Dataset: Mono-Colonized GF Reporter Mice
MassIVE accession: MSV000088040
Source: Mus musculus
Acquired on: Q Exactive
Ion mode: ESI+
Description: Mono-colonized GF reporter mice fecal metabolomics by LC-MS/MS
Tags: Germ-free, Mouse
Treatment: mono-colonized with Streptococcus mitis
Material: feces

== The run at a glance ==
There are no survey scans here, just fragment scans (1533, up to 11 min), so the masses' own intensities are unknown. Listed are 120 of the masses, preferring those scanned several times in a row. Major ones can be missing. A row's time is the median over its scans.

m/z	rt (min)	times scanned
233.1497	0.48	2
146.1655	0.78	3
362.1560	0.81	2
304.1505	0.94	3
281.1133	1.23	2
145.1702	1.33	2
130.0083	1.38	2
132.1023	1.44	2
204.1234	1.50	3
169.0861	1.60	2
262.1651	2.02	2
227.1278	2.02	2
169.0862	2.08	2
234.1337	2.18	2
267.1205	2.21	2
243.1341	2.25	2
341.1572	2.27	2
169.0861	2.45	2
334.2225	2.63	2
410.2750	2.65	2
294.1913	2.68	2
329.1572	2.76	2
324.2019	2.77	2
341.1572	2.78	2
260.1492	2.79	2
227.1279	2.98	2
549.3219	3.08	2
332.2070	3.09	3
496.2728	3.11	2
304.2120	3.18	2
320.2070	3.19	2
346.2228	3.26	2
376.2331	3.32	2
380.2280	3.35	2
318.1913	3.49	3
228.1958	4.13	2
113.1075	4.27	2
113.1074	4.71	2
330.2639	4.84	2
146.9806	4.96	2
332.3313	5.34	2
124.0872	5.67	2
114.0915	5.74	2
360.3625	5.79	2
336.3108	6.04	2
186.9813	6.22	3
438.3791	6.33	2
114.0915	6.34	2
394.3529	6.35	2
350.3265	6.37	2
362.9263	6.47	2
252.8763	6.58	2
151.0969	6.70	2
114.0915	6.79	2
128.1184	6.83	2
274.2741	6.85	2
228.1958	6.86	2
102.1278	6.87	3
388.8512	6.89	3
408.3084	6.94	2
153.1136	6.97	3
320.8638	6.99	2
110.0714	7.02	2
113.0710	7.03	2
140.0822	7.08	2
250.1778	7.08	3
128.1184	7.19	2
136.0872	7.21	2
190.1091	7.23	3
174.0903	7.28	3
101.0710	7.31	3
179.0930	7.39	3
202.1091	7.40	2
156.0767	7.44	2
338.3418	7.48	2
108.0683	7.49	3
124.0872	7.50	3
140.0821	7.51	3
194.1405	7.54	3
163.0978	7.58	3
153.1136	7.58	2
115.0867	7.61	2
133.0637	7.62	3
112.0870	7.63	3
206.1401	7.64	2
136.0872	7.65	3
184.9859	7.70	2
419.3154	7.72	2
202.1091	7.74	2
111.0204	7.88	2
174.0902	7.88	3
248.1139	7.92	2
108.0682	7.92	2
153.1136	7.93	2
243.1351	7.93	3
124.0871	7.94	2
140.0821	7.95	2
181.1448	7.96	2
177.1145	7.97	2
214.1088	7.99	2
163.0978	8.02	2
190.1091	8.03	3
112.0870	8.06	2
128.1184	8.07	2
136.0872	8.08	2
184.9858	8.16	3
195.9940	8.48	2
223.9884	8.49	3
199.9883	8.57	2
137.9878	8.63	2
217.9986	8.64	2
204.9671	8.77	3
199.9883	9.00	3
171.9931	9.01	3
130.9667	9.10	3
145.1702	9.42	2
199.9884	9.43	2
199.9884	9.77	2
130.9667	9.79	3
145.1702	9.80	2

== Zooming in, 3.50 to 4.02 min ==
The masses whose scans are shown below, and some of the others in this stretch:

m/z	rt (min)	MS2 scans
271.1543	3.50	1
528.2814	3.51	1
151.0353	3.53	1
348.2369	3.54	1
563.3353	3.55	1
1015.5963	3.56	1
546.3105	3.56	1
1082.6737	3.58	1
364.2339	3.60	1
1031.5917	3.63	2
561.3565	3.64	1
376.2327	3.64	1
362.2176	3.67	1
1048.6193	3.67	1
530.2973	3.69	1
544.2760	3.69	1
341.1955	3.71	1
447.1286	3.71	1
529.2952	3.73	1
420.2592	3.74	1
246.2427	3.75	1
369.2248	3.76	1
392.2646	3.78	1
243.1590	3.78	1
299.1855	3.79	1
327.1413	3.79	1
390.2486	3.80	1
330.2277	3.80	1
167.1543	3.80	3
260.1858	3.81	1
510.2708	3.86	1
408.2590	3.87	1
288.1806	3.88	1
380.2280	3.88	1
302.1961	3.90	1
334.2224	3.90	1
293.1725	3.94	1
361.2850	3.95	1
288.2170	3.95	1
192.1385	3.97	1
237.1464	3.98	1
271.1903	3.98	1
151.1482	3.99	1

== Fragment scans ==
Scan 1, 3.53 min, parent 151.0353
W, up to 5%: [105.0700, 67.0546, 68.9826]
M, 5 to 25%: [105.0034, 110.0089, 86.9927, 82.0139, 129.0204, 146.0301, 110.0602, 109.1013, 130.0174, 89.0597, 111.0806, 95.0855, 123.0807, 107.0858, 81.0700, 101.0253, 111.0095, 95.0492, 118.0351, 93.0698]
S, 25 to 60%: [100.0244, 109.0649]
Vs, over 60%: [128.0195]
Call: Likely magnesium adduct ion: MgC5H7N2O2+. Estimated probability 0.79.

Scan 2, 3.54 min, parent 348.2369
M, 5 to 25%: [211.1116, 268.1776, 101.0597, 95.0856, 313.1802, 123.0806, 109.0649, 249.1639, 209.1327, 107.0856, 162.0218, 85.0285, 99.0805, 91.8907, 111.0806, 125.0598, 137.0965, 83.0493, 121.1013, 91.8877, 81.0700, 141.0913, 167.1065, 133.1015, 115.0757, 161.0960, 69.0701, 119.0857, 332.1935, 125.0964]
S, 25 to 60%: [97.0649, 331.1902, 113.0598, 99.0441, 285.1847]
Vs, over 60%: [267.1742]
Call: Fragments with one fitting formula: 141.0913 C8H13O2+, 137.0965 C9H13O+, 133.1015 C10H13+, 125.0964 C8H13O+, 125.0598 C7H9O2+, 123.0806 C8H11O+, 121.1013 C9H13+, 119.0857 C9H11+, 115.0757 C6H11O2+, 113.0598 C6H9O2+, 111.0806 C7H11O+, 109.0649 C7H9O+, 107.0856 C8H11+, 101.0597 C5H9O2+, 99.0805 C6H11O+, 99.0441 C5H7O2+, 97.0649 C6H9O+, 95.0856 C7H11+, 85.0285 C4H5O2+, 83.0493 C5H7O+, 81.0700 C6H9+, 69.0701 C5H9+.

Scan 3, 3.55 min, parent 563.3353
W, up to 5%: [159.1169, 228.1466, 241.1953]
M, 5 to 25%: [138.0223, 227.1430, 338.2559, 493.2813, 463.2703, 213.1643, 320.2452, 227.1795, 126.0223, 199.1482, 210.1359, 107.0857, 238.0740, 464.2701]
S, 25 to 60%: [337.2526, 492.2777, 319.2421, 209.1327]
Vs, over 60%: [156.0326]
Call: [M+NH4]+ of C27H47NO8S, probably CC(CCC(=O)NC(CO)CS(=O)(=O)O)C1CCC2C3C(O)CC4CC(O)CCC4(C)C3CC(O)C12C. Estimated probability 0.70.
Structure candidates for C27H47NO8S [M+NH4]+, most likely first:
CC(CCC(=O)NC(CO)CS(=O)(=O)O)C1CCC2C3C(O)CC4CC(O)CCC4(C)C3CC(O)C12C 0.70
something else 0.30
Annotated peaks:
492.2777: C27H42NO5S+
464.2701: C22H42NO7S+
241.1953: C18H25+
227.1795: C17H23+
227.1430: C16H19O+
213.1643: C16H21+
199.1482: C15H19+
159.1169: C12H15+
156.0326: C3H10NO4S+
138.0223: C3H8NO3S+
126.0223: C2H8NO3S+
107.0857: C8H11+

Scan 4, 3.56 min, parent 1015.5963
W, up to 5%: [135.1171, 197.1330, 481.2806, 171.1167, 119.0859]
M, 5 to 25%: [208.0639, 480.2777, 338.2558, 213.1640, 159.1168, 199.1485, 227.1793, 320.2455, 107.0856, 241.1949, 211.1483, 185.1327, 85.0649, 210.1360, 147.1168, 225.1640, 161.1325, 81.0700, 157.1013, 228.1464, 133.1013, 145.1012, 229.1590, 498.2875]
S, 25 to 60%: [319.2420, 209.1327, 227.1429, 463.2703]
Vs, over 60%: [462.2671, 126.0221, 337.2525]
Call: Fragments with one fitting formula: 161.1325 C12H17+, 159.1168 C12H15+, 157.1013 C12H13+, 147.1168 C11H15+, 145.1012 C11H13+, 133.1013 C10H13+, 107.0856 C8H11+, 85.0649 C5H9O+, 81.0700 C6H9+.

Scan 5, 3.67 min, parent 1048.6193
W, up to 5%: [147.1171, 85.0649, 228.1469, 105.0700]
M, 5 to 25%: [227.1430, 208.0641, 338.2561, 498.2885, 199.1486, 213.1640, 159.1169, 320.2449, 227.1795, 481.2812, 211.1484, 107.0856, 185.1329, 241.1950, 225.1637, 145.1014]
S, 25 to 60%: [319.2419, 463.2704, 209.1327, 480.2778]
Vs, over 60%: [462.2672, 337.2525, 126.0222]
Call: [2M+NH4]+ of C26H45NO7S; probably Taurocholic acid, CC(CCC(=O)NCCS(=O)(=O)O)C1CCC2C3C(O)CC4CC(O)CCC4(C)C3CC(O)C12C or a near isomer. Another ion of the same compound would help confirm this. Estimated probability 0.75.
Annotated peaks:
241.1950: C18H25+
227.1795: C17H23+
227.1430: C16H19O+
225.1637: C17H21+
213.1640: C16H21+
211.1484: C16H19+
208.0641: C7H14NO4S+
199.1486: C15H19+
185.1329: C14H17+
159.1169: C12H15+
147.1171: C11H15+
145.1014: C11H13+
126.0222: C2H8NO3S+
107.0856: C8H11+
105.0700: C8H9+
85.0649: C5H9O+

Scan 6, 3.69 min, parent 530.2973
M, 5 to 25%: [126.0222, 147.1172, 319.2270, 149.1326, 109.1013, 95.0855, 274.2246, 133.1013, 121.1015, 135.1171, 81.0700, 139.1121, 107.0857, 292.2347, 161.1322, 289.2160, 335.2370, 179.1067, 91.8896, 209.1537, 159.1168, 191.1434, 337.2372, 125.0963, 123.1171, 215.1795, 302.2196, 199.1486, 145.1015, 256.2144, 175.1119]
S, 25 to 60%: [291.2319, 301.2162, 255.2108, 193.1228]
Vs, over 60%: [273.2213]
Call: Fragments with one fitting formula: 161.1322 C12H17+, 159.1168 C12H15+, 149.1326 C11H17+, 147.1172 C11H15+, 145.1015 C11H13+, 139.1121 C9H15O+, 135.1171 C10H15+, 133.1013 C10H13+, 125.0963 C8H13O+, 123.1171 C9H15+, 121.1015 C9H13+, 109.1013 C8H13+, 107.0857 C8H11+, 95.0855 C7H11+, 81.0700 C6H9+.

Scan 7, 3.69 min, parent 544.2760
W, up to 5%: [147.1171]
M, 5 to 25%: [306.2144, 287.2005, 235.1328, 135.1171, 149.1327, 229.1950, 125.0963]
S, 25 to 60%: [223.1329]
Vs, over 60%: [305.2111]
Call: Best ion formula, uncertain: C26H42NO11+. Estimated probability 0.69.
Annotated peaks:
305.2111: C19H29O3+
287.2005: C19H27O2+
235.1328: C14H19O3+
229.1950: C17H25+
223.1329: C13H19O3+
149.1327: C11H17+
147.1171: C11H15+
135.1171: C10H15+
125.0963: C8H13O+

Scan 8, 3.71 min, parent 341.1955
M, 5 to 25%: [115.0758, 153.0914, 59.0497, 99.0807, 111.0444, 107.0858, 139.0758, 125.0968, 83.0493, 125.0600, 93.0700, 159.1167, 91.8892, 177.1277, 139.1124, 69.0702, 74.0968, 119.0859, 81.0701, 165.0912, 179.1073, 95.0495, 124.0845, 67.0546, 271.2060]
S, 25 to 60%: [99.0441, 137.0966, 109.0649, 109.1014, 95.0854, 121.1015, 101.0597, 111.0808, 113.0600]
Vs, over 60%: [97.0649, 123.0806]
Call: Best ion formula, uncertain: C18H29O6+. Estimated probability 0.80.
Annotated peaks:
179.1073: C11H15O2+
177.1277: C12H17O+
165.0912: C10H13O2+
159.1167: C12H15+
153.0914: C9H13O2+
139.1124: C9H15O+
139.0758: C8H11O2+
137.0966: C9H13O+
125.0968: C8H13O+
125.0600: C7H9O2+
123.0806: C8H11O+
121.1015: C9H13+
119.0859: C9H11+
115.0758: C6H11O2+
113.0600: C6H9O2+
111.0808: C7H11O+
111.0444: C6H7O2+
109.1014: C8H13+
109.0649: C7H9O+
107.0858: C8H11+
101.0597: C5H9O2+
99.0807: C6H11O+
99.0441: C5H7O2+
97.0649: C6H9O+
95.0854: C7H11+
95.0495: C6H7O+
93.0700: C7H9+
83.0493: C5H7O+
81.0701: C6H9+
69.0702: C5H9+
67.0546: C5H7+
59.0497: C3H7O+

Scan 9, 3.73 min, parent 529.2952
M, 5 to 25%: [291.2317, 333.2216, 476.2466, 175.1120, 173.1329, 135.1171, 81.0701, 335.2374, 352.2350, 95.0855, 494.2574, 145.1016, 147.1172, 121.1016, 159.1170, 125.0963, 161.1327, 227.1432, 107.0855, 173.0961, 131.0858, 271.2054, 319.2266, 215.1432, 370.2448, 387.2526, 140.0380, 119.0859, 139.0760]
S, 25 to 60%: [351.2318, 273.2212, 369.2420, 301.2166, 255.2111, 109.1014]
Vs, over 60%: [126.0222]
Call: Best ion formula, uncertain: C26H45N2O7S+. Estimated probability 0.53.
Annotated peaks:
494.2574: C26H40NO6S+
476.2466: C26H38NO5S+
387.2526: C24H35O4+
319.2266: C20H31O3+
301.2166: C20H29O2+
291.2317: C19H31O2+
273.2212: C19H29O+
271.2054: C19H27O+
255.2111: C19H27+
227.1432: C16H19O+
215.1432: C15H19O+
175.1120: C12H15O+
173.1329: C13H17+
173.0961: C12H13O+
161.1327: C12H17+
159.1170: C12H15+
147.1172: C11H15+
145.1016: C11H13+
140.0380: C3H10NO3S+
139.0760: C8H11O2+
135.1171: C10H15+
131.0858: C10H11+
126.0222: C2H8NO3S+
125.0963: C8H13O+
121.1016: C9H13+
119.0859: C9H11+
109.1014: C8H13+
107.0855: C8H11+
95.0855: C7H11+
81.0701: C6H9+

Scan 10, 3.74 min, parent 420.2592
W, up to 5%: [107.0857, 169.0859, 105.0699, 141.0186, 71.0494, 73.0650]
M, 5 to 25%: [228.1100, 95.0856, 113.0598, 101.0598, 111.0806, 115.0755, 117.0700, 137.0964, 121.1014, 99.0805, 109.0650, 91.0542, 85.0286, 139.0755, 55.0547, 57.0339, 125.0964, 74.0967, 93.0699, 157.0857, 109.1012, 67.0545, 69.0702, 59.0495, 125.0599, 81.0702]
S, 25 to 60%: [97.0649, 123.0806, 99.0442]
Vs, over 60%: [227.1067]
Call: Ion C20H38NO8+, likely [M+NH4]+ of C20H34O8; structure open. Estimated probability 0.80.
Annotated peaks:
227.1067: C15H15O2+
169.0859: C9H13O3+
157.0857: C8H13O3+
141.0186: C6H5O4+
139.0755: C8H11O2+
137.0964: C9H13O+
125.0964: C8H13O+
125.0599: C7H9O2+
123.0806: C8H11O+
121.1014: C9H13+
117.0700: C9H9+
115.0755: C6H11O2+
113.0598: C6H9O2+
111.0806: C7H11O+
109.1012: C8H13+
109.0650: C7H9O+
107.0857: C8H11+
105.0699: C8H9+
101.0598: C5H9O2+
99.0805: C6H11O+
99.0442: C5H7O2+
97.0649: C6H9O+
95.0856: C7H11+
93.0699: C7H9+
91.0542: C7H7+
85.0286: C4H5O2+
81.0702: C6H9+
73.0650: C4H9O+
71.0494: C4H7O+
69.0702: C5H9+
67.0545: C5H7+
59.0495: C3H7O+
57.0339: C3H5O+
55.0547: C4H7+

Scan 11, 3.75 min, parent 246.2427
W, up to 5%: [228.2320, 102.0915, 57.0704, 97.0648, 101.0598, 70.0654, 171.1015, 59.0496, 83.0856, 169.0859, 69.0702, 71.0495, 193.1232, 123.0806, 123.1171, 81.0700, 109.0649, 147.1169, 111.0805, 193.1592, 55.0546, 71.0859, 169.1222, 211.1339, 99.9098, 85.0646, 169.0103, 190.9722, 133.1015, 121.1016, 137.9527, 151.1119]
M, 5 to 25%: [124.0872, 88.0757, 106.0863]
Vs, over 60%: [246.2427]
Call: Ion formula C14H32NO2+; adduct and structure open. Estimated probability 1.00.
Annotated peaks:
246.2427: C14H32NO2+ precursor
228.2320: C14H30NO+
123.1171: C9H15+
121.1016: C9H13+
111.0805: C7H11O+
101.0598: C5H9O2+
97.0648: C6H9O+
85.0646: C5H9O+
83.0856: C6H11+
81.0700: C6H9+
71.0859: C5H11+
71.0495: C4H7O+
69.0702: C5H9+
59.0496: C3H7O+
57.0704: C4H9+
55.0546: C4H7+

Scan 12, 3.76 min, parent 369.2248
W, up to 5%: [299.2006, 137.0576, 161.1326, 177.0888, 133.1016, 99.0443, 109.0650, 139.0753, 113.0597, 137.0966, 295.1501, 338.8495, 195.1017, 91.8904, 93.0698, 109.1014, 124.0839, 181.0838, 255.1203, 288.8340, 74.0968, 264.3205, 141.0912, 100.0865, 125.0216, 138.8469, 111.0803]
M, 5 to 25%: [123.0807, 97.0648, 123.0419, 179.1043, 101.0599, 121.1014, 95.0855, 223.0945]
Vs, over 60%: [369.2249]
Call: Best ion formula, uncertain: C18H34NaO6+. Estimated probability 0.86.
Annotated peaks:
369.2249: C18H34NaO6+ precursor
255.1203: C11H20NaO5+
223.0945: C10H16NaO4+
195.1017: C11H15O3+
181.0838: C8H14NaO3+
179.1043: C9H16NaO2+
177.0888: C9H14NaO2+
161.1326: C12H17+
141.0912: C8H13O2+
139.0753: C8H11O2+
137.0966: C9H13O+
137.0576: C6H10NaO2+
133.1016: C10H13+
125.0216: C4H6NaO3+
123.0807: C8H11O+
123.0419: C5H8NaO2+
121.1014: C9H13+
113.0597: C6H9O2+
111.0803: C7H11O+
109.1014: C8H13+
109.0650: C7H9O+
101.0599: C5H9O2+
99.0443: C5H7O2+
97.0648: C6H9O+
95.0855: C7H11+
93.0698: C7H9+

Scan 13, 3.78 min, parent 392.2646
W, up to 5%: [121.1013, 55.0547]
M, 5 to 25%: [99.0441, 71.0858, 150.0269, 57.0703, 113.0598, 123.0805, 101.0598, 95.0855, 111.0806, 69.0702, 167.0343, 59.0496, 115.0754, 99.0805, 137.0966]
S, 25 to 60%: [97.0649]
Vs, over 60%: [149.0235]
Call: Ion C19H38NO7+, likely [M+NH4]+ of C19H34O7; structure open. Estimated probability 0.89.
Annotated peaks:
167.0343: C8H7O4+
149.0235: C8H5O3+
137.0966: C9H13O+
123.0805: C8H11O+
121.1013: C9H13+
115.0754: C6H11O2+
113.0598: C6H9O2+
111.0806: C7H11O+
101.0598: C5H9O2+
99.0805: C6H11O+
99.0441: C5H7O2+
97.0649: C6H9O+
95.0855: C7H11+
71.0858: C5H11+
69.0702: C5H9+
59.0496: C3H7O+
57.0703: C4H9+
55.0547: C4H7+

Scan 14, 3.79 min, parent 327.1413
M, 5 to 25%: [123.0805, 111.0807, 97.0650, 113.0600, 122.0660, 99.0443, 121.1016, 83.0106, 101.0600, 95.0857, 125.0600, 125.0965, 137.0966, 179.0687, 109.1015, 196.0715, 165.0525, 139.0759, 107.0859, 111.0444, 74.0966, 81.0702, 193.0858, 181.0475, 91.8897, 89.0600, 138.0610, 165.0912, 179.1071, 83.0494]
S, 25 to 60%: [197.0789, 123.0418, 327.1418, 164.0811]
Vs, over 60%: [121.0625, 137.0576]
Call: Ion C14H24NaO7+, likely [M+Na]+ of C14H24O7; structure open. Estimated probability 0.75.
Annotated peaks:
327.1418: C14H24NaO7+ precursor
197.0789: C8H14NaO4+
193.0858: C11H13O3+
181.0475: C7H10NaO4+
179.1071: C11H15O2+
179.0687: C8H12NaO3+
165.0912: C10H13O2+
165.0525: C7H10NaO3+
139.0759: C8H11O2+
137.0966: C9H13O+
137.0576: C6H10NaO2+
125.0965: C8H13O+
125.0600: C7H9O2+
123.0805: C8H11O+
123.0418: C5H8NaO2+
121.1016: C9H13+
121.0625: C6H10NaO+
113.0600: C6H9O2+
111.0807: C7H11O+
111.0444: C6H7O2+
109.1015: C8H13+
107.0859: C8H11+
101.0600: C5H9O2+
99.0443: C5H7O2+
97.0650: C6H9O+
95.0857: C7H11+
89.0600: C4H9O2+
83.0494: C5H7O+
83.0106: C2H4NaO2+
81.0702: C6H9+

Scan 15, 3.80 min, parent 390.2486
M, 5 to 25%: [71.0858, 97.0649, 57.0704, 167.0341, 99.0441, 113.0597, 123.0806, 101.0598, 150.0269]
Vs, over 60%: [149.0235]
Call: Best ion formula, uncertain: C19H36NO7+. This scan alone may not settle the call. Estimated probability 0.80.
Annotated peaks:
167.0341: C8H7O4+
149.0235: C8H5O3+
123.0806: C8H11O+
113.0597: C6H9O2+
101.0598: C5H9O2+
99.0441: C5H7O2+
97.0649: C6H9O+
71.0858: C5H11+
57.0704: C4H9+

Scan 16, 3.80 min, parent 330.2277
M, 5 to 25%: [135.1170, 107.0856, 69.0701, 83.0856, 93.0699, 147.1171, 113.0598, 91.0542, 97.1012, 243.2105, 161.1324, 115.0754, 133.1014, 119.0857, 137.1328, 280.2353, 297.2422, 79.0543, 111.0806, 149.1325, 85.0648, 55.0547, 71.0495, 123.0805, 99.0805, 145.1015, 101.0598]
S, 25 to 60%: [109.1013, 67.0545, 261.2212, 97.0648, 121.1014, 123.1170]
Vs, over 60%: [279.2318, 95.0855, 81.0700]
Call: Best ion formula, uncertain: C17H32NO5+. Estimated probability 0.81.
Annotated peaks:
161.1324: C12H17+
149.1325: C11H17+
147.1171: C11H15+
145.1015: C11H13+
137.1328: C10H17+
135.1170: C10H15+
133.1014: C10H13+
123.1170: C9H15+
123.0805: C8H11O+
121.1014: C9H13+
119.0857: C9H11+
115.0754: C6H11O2+
113.0598: C6H9O2+
111.0806: C7H11O+
109.1013: C8H13+
107.0856: C8H11+
101.0598: C5H9O2+
99.0805: C6H11O+
97.1012: C7H13+
97.0648: C6H9O+
95.0855: C7H11+
93.0699: C7H9+
91.0542: C7H7+
85.0648: C5H9O+
83.0856: C6H11+
81.0700: C6H9+
79.0543: C6H7+
71.0495: C4H7O+
69.0701: C5H9+
67.0545: C5H7+
55.0547: C4H7+

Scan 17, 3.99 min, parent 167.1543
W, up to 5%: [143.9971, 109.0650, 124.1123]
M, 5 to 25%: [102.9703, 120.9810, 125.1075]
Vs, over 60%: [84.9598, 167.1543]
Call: Best ion formula, uncertain: C10H19N2+. The call may need more than this one scan. Some main peaks are unassigned, so the spectrum may be mixed.

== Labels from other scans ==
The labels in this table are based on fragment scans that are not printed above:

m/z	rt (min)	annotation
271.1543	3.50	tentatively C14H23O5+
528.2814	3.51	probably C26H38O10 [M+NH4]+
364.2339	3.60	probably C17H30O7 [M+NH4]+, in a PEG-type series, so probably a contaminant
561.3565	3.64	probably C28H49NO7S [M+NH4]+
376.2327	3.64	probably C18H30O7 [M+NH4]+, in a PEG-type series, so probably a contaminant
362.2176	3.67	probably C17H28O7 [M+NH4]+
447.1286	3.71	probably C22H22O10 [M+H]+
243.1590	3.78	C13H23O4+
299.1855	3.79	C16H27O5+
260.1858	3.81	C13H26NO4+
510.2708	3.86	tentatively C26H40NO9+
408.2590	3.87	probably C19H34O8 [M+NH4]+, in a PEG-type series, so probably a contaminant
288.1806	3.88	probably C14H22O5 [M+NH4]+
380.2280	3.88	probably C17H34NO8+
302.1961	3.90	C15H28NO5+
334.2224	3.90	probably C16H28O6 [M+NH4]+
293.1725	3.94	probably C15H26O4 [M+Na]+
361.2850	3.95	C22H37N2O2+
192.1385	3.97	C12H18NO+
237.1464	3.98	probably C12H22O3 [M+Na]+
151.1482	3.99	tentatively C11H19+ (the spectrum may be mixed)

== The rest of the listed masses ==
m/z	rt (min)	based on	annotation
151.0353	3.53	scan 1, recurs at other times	probably a magnesium adduct ion (perhaps background, or a peak's tail)
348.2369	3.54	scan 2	unlabelled
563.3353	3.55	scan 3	likely CC(CCC(=O)NC(CO)CS(=O)(=O)O)C1CCC2C3C(O)CC4CC(O)CCC4(C)C3CC(O)C12C, C27H47NO8S [M+NH4]+
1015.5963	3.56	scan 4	unlabelled
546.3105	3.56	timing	probably [M+H]+ of the molecule that gives 563.3353 (C27H47NO8S)
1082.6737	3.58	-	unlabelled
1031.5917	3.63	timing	probably [2M+H]+ of the molecule that gives 1048.6193 (likely Taurocholic acid or an isomer)
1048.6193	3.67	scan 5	likely Taurocholic acid or an isomer, C26H45NO7S [2M+NH4]+
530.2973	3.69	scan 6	unlabelled
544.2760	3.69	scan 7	tentatively C26H42NO11+
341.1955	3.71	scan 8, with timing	probably [M+H-H2O]+ of the molecule that gives 376.2327 (C18H30O7), in a PEG-type series, so probably a contaminant
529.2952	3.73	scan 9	tentatively C26H45N2O7S+
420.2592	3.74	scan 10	probably C20H34O8 [M+NH4]+, in a PEG-type series, so probably a contaminant
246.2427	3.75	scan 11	C14H32NO2+
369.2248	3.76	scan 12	tentatively C18H34NaO6+
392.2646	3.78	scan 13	probably C19H34O7 [M+NH4]+
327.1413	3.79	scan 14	probably C14H24O7 [M+Na]+
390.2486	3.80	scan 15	tentatively C19H36NO7+
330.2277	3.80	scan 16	tentatively C17H32NO5+
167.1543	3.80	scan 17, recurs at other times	tentatively C10H19N2+ (the spectrum may be mixed) (perhaps background, or a peak's tail)
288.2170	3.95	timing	probably [M+NH4]+ of the molecule that gives 293.1725 (C15H26O4)
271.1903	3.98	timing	probably [M+H]+ of the molecule that gives 293.1725 (C15H26O4)

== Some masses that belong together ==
- At 3.55 min, 2 masses probably come from one molecule, likely CC(CCC(=O)NC(CO)CS(=O)(=O)O)C1CCC2C3C(O)CC4CC(O)CCC4(C)C3CC(O)C12C (C27H47NO8S): 563.3353 [M+NH4]+ and 546.3105 [M+H]+.
- At 3.64 min, 2 masses probably come from one molecule, C18H30O7, in a PEG-type series, so probably a contaminant: 376.2327 [M+NH4]+ and 341.1955 [M+H-H2O]+.
- At 3.67 min, 2 masses probably come from one molecule, likely Taurocholic acid or an isomer (C26H45NO7S): 1048.6193 [2M+NH4]+ and 1031.5917 [2M+H]+.
- At 3.94 min, 3 masses probably come from one molecule, C15H26O4: 293.1725 [M+Na]+, 271.1903 [M+H]+ and 288.2170 [M+NH4]+.